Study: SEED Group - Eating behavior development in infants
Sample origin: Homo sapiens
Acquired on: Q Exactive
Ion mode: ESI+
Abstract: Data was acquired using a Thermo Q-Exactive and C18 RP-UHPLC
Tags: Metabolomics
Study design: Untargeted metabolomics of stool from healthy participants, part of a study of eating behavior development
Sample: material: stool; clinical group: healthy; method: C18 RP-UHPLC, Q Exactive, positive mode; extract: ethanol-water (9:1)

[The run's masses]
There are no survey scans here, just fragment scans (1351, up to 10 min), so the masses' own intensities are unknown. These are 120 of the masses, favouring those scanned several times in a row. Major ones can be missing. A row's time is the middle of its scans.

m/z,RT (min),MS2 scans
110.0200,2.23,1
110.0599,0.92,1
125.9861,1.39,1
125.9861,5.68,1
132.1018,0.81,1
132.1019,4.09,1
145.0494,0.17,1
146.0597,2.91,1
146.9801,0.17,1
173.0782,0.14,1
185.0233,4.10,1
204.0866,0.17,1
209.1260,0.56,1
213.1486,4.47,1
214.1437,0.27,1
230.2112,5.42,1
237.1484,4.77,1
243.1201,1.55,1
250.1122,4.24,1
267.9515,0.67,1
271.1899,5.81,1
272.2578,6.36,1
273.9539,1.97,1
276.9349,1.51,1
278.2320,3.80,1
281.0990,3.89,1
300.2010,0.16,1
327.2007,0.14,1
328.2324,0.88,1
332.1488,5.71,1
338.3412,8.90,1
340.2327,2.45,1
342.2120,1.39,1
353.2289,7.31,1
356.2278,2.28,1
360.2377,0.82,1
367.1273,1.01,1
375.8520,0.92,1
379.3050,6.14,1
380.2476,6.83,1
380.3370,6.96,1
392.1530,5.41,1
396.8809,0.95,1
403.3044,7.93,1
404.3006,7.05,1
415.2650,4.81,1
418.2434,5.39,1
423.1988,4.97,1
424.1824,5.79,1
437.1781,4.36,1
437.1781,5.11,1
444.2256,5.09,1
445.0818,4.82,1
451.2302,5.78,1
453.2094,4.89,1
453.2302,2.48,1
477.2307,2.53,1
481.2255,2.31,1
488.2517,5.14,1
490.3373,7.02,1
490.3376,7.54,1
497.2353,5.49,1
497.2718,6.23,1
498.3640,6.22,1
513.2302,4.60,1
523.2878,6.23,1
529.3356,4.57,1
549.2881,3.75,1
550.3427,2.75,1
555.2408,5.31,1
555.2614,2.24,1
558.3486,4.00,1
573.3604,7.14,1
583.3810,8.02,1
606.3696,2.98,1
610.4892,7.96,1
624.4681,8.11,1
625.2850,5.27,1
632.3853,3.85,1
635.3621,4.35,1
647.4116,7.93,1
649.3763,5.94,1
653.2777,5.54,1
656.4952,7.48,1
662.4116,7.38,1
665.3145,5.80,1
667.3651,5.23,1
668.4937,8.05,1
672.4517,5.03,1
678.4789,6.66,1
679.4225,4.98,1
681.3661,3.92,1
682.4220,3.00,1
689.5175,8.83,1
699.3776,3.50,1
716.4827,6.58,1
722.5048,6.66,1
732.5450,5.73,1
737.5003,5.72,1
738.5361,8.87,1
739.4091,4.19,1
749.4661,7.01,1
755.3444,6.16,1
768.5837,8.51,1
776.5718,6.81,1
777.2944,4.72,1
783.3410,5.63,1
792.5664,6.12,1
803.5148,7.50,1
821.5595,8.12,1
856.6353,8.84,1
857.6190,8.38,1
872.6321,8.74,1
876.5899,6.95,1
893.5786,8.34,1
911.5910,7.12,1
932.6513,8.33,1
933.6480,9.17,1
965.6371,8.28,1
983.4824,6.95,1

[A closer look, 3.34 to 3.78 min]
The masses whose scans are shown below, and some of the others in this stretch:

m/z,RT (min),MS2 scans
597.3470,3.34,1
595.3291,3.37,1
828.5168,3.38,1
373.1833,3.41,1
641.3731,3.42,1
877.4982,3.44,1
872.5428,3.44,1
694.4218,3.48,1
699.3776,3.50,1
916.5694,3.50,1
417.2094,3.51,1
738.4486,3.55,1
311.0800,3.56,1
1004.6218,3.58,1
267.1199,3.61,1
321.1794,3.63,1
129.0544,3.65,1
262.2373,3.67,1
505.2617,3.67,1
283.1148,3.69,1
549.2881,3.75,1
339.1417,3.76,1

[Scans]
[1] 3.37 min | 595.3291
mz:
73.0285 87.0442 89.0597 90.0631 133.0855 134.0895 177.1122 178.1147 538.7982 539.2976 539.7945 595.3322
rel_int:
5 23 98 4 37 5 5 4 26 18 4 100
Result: Likely formula C26H52O13 ([M+Na]+, ion C26H52NaO13+). Another ion of the same compound would help confirm this.
Peaks:
- 73.0285 C3H5O2+
- 87.0442 C4H7O2+
- 89.0597 C4H9O2+
- 177.1122 C8H17O4+
- 595.3322 C26H52NaO13+ precursor

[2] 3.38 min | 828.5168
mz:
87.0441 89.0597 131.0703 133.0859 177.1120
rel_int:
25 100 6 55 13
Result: Likely OCCOCCOCCOCCOCCOCCOCCOCCOCCOCCOCCOCCOCCOCCOCCOCCOCCOCCO (C36H74O19, [M+NH4]+). Class: Organooxygen compounds.
Peaks:
- 87.0441 C4H7O2+
- 89.0597 C4H9O2+ (*CCOCCO)
- 131.0703 C6H11O3+
- 177.1120 C8H17O4+ (*CCOCCOCCOCCO)
Chance of each structure for C36H74O19 [M+NH4]+:
- OCCOCCOCCOCCOCCOCCOCCOCCOCCOCCOCCOCCOCCOCCOCCOCCOCCOCCO: 0.70
- not listed: 0.30

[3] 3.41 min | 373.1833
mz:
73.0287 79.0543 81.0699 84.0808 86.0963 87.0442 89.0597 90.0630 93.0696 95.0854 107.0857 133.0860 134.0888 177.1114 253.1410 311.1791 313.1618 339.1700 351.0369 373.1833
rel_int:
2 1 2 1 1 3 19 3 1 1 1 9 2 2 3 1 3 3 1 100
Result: Likely formula C16H30O8 ([M+Na]+, ion C16H30NaO8+). Another ion of the same compound would help confirm this.
Peaks:
- 73.0287 C3H5O2+
- 79.0543 C6H7+
- 81.0699 C6H9+
- 87.0442 C4H7O2+
- 89.0597 C4H9O2+
- 93.0696 C7H9+
- 95.0854 C7H11+
- 107.0857 C8H11+
- 177.1114 C8H17O4+
- 253.1410 C12H22NaO4+
- 313.1618 C14H26NaO6+
- 373.1833 C16H30NaO8+ precursor

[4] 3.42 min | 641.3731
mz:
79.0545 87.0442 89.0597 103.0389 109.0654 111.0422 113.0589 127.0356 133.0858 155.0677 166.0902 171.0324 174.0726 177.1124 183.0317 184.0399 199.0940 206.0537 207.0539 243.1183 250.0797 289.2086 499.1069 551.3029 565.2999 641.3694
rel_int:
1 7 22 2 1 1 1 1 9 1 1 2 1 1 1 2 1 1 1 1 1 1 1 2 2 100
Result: Low-mass fragments fit 109.0654 C7H9O+, 103.0389 C4H7O3+, 89.0597 C4H9O2+, 87.0442 C4H7O2+, 79.0545 C6H7+. Possible markers: 89.0597 (polyethylene glycol unit).

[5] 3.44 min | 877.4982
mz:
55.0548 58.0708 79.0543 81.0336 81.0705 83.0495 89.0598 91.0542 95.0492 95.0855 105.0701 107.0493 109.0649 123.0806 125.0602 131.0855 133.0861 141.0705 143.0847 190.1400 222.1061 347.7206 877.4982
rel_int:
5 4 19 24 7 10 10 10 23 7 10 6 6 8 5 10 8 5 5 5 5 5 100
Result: Tentatively OCCOCCOCCOCCOCCOCCOCCOCCOCCOCCOCCOCCOCCOCCOCCOCCOCCOCCOCCO (C38H78O20, [M+Na]+). Another ion of the same compound would help confirm this.
Peaks:
- 55.0548 C4H7+
- 79.0543 C6H7+
- 81.0336 C5H5O+
- 81.0705 C6H9+
- 83.0495 C5H7O+
- 89.0598 C4H9O2+
- 91.0542 C7H7+
- 95.0492 C6H7O+
- 95.0855 C7H11+
- 105.0701 C8H9+
- 107.0493 C7H7O+
- 109.0649 C7H9O+
- 123.0806 C8H11O+
- 125.0602 C7H9O2+
- 131.0855 C10H11+
- 141.0705 C11H9+
- 143.0847 C11H11+
- 877.4982 C38H78NaO20+ precursor

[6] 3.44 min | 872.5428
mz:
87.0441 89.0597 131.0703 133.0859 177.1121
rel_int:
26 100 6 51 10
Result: Appears at about the same time as scan 5, and together they fit one molecule, C38H78O20, as [M+Na]+ there and [M+NH4]+ here. Likely OCCOCCOCCOCCOCCOCCOCCOCCOCCOCCOCCOCCOCCOCCOCCOCCOCCOCCOCCO (C38H78O20, [M+NH4]+).
Peaks:
- 87.0441 C4H7O2+
- 89.0597 C4H9O2+ (*CCOCCO)
- 131.0703 C6H11O3+
- 177.1121 C8H17O4+ (*CCOCCOCCOCCO)
Chance of each structure for C38H78O20 [M+NH4]+:
- OCCOCCOCCOCCOCCOCCOCCOCCOCCOCCOCCOCCOCCOCCOCCOCCOCCOCCOCCO: 0.73
- not listed: 0.27

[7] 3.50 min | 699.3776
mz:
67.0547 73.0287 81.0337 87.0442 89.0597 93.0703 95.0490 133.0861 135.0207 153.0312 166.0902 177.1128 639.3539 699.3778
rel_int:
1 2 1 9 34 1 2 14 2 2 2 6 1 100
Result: Likely formula C30H60O16 ([M+Na]+, ion C30H60NaO16+). Another ion of the same compound would help confirm this.
Peaks:
- 67.0547 C5H7+
- 73.0287 C3H5O2+
- 81.0337 C5H5O+
- 87.0442 C4H7O2+
- 89.0597 C4H9O2+
- 93.0703 C7H9+
- 95.0490 C6H7O+
- 177.1128 C8H17O4+
- 639.3539 C28H56NaO14+
- 699.3778 C30H60NaO16+ precursor

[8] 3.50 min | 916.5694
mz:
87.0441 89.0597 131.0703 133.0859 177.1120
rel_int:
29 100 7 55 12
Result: Likely OCCOCCOCCOCCOCCOCCOCCOCCOCCOCCOCCOCCOCCOCCOCCOCCOCCOCCOCCOCCO (C40H82O21, [M+NH4]+).
Peaks:
- 87.0441 C4H7O2+
- 89.0597 C4H9O2+ (*CCOCCO)
- 131.0703 C6H11O3+
- 177.1120 C8H17O4+ (*CCOCCOCCOCCO)
Chance of each structure for C40H82O21 [M+NH4]+:
- OCCOCCOCCOCCOCCOCCOCCOCCOCCOCCOCCOCCOCCOCCOCCOCCOCCOCCOCCOCCO: 0.77
- not listed: 0.23

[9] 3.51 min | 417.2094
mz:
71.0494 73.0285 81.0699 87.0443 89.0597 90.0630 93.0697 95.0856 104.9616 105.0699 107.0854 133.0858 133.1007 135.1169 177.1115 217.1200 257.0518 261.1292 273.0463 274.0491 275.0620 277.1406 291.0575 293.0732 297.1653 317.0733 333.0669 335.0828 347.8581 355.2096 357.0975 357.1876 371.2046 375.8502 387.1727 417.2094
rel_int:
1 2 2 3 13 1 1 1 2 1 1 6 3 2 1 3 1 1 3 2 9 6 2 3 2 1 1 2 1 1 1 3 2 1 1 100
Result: Likely formula C18H34O9 ([M+Na]+, ion C18H34NaO9+). Another ion of the same compound would help confirm this.
Peaks:
- 71.0494 C4H7O+
- 73.0285 C3H5O2+
- 81.0699 C6H9+
- 87.0443 C4H7O2+
- 89.0597 C4H9O2+
- 93.0697 C7H9+
- 95.0856 C7H11+
- 105.0699 C8H9+
- 107.0854 C8H11+
- 135.1169 C10H15+
- 177.1115 C8H17O4+
- 355.2096 C17H32NaO6+
- 357.1876 C16H30NaO7+
- 371.2046 C17H32NaO7+
- 417.2094 C18H34NaO9+ precursor

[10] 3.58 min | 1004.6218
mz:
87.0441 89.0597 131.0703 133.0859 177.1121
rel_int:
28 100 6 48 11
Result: Likely OCCOCCOCCOCCOCCOCCOCCOCCOCCOCCOCCOCCOCCOCCOCCOCCOCCOCCOCCOCCOCCOCCO (C44H90O23, [M+NH4]+).
Peaks:
- 87.0441 C4H7O2+
- 89.0597 C4H9O2+ (*CCOCCO)
- 131.0703 C6H11O3+
- 177.1121 C8H17O4+ (*CCOCCOCCOCCO)
Chance of each structure for C44H90O23 [M+NH4]+:
- OCCOCCOCCOCCOCCOCCOCCOCCOCCOCCOCCOCCOCCOCCOCCOCCOCCOCCOCCOCCOCCOCCO: 0.75
- not listed: 0.25

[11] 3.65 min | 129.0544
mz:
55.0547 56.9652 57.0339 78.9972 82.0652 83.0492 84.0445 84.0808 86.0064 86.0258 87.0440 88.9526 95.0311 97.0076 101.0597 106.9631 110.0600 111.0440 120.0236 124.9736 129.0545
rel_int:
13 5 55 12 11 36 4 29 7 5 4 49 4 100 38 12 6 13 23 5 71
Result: Mass differences fit H2O to 111.0440, CO to 101.0597, CH2O2 to 83.0492, C2H2O3 to 55.0547. Low-mass fragments fit 111.0440 C6H7O2+, 101.0597 C5H9O2+, 83.0492 C5H7O+, 57.0339 C3H5O+, 55.0547 C4H7+.

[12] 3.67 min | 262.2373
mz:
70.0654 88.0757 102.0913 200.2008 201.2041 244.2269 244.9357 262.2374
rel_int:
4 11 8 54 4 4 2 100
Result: Likely 2-[2-(2-hydroxyethoxy)ethyl-octylamino]ethanol, CCCCCCCCN(CCO)CCOCCO (C14H31NO3, [M+H]+).
Peaks:
- 70.0654 C4H8N+
- 88.0757 C4H10NO+
- 102.0913 C5H12NO+
- 200.2008 C12H26NO+ (*CCN(CCO)CCCCCCCC)
- 244.2269 C14H30NO2+
- 262.2374 C14H32NO3+ precursor
Chance of each structure for C14H31NO3 [M+H]+:
- 2-[2-(2-hydroxyethoxy)ethyl-octylamino]ethanol, CCCCCCCCN(CCO)CCOCCO: 0.70
- not listed: 0.30

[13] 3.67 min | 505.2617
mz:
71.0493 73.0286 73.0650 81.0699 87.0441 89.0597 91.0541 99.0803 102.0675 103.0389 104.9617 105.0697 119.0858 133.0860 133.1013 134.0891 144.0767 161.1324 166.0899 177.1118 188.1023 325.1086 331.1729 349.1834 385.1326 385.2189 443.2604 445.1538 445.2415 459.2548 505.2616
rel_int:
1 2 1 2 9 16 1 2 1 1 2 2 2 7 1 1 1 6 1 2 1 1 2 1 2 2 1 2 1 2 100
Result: Likely formula C22H42O11 ([M+Na]+, ion C22H42NaO11+). Another ion of the same compound would help confirm this.
Peaks:
- 71.0493 C4H7O+
- 73.0286 C3H5O2+
- 73.0650 C4H9O+
- 81.0699 C6H9+
- 87.0441 C4H7O2+
- 89.0597 C4H9O2+
- 91.0541 C7H7+
- 99.0803 C6H11O+
- 103.0389 C4H7O3+
- 105.0697 C8H9+
- 119.0858 C9H11+
- 161.1324 C12H17+
- 177.1118 C8H17O4+
- 331.1729 C14H28NaO7+
- 349.1834 C14H30NaO8+
- 385.2189 C18H34NaO7+
- 443.2604 C21H40NaO8+
- 445.2415 C20H38NaO9+
- 459.2548 C21H40NaO9+
- 505.2616 C22H42NaO11+ precursor

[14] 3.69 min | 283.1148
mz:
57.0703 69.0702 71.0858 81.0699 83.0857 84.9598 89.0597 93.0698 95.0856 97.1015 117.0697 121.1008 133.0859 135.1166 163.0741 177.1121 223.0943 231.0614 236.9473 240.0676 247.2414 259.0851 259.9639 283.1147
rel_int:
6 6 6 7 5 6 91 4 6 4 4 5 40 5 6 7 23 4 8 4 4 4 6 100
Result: Likely formula C12H20O6 ([M+Na]+, ion C12H20NaO6+).
Peaks:
- 57.0703 C4H9+
- 69.0702 C5H9+
- 71.0858 C5H11+
- 81.0699 C6H9+
- 83.0857 C6H11+
- 89.0597 C4H9O2+
- 93.0698 C7H9+
- 95.0856 C7H11+
- 97.1015 C7H13+
- 117.0697 C9H9+
- 121.1008 C9H13+
- 135.1166 C10H15+
- 177.1121 C8H17O4+
- 223.0943 C10H16NaO4+
- 283.1147 C12H20NaO6+ precursor

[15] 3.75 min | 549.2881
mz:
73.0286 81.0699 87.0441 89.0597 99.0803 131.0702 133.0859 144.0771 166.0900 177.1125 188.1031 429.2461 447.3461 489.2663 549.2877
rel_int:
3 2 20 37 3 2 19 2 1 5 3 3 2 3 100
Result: Low-mass fragments fit 131.0702 C6H11O3+, 99.0803 C6H11O+, 89.0597 C4H9O2+, 87.0441 C4H7O2+, 81.0699 C6H9+, 73.0286 C3H5O2+. Possible markers: 89.0597 (polyethylene glycol unit).

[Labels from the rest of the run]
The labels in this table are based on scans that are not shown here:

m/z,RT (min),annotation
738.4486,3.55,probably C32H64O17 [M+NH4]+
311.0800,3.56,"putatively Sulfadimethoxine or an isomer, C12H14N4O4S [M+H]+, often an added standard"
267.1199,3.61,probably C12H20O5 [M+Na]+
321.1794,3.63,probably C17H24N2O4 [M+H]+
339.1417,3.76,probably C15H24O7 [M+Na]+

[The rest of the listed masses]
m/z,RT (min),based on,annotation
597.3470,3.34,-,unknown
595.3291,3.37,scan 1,probably C26H52O13 [M+Na]+
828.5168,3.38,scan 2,"likely OCCOCCOCCOCCOCCOCCOCCOCCOCCOCCOCCOCCOCCOCCOCCOCCOCCOCCO, C36H74O19 [M+NH4]+, usually a lab contaminant"
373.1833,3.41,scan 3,probably C16H30O8 [M+Na]+
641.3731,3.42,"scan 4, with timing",probably [M+H-2H2O]+ of the molecule that gives 699.3776 (C30H60O16)
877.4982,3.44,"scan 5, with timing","probably [M+Na]+ of the molecule that gives 872.5428 (C38H78O20), usually a lab contaminant"
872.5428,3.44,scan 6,"likely OCCOCCOCCOCCOCCOCCOCCOCCOCCOCCOCCOCCOCCOCCOCCOCCOCCOCCOCCO, C38H78O20 [M+NH4]+, usually a lab contaminant"
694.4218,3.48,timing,probably [M+NH4]+ of the molecule that gives 699.3776 (C30H60O16)
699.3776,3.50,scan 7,probably C30H60O16 [M+Na]+
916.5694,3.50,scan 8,"likely OCCOCCOCCOCCOCCOCCOCCOCCOCCOCCOCCOCCOCCOCCOCCOCCOCCOCCOCCOCCO, C40H82O21 [M+NH4]+, usually a lab contaminant"
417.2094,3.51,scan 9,probably C18H34O9 [M+Na]+
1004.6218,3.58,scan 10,"likely OCCOCCOCCOCCOCCOCCOCCOCCOCCOCCOCCOCCOCCOCCOCCOCCOCCOCCOCCOCCOCCOCCO, C44H90O23 [M+NH4]+, usually a lab contaminant"
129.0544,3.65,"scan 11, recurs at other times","unknown (perhaps background, or a peak's tail)"
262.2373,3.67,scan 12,"likely 2-[2-(2-hydroxyethoxy)ethyl-octylamino]ethanol, C14H31NO3 [M+H]+, usually a lab contaminant"
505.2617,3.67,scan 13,probably C22H42O11 [M+Na]+
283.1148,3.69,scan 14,probably C12H20O6 [M+Na]+
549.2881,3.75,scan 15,unknown

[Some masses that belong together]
- At 3.44 min, 2 masses probably come from one molecule, likely OCCOCCOCCOCCOCCOCCOCCOCCOCCOCCOCCOCCOCCOCCOCCOCCOCCOCCOCCO (C38H78O20), usually a lab contaminant: 872.5428 [M+NH4]+ and 877.4982 [M+Na]+.
- At 3.50 min, 3 masses probably come from one molecule, C30H60O16: 699.3776 [M+Na]+, 694.4218 [M+NH4]+ and 641.3731 [M+H-2H2O]+.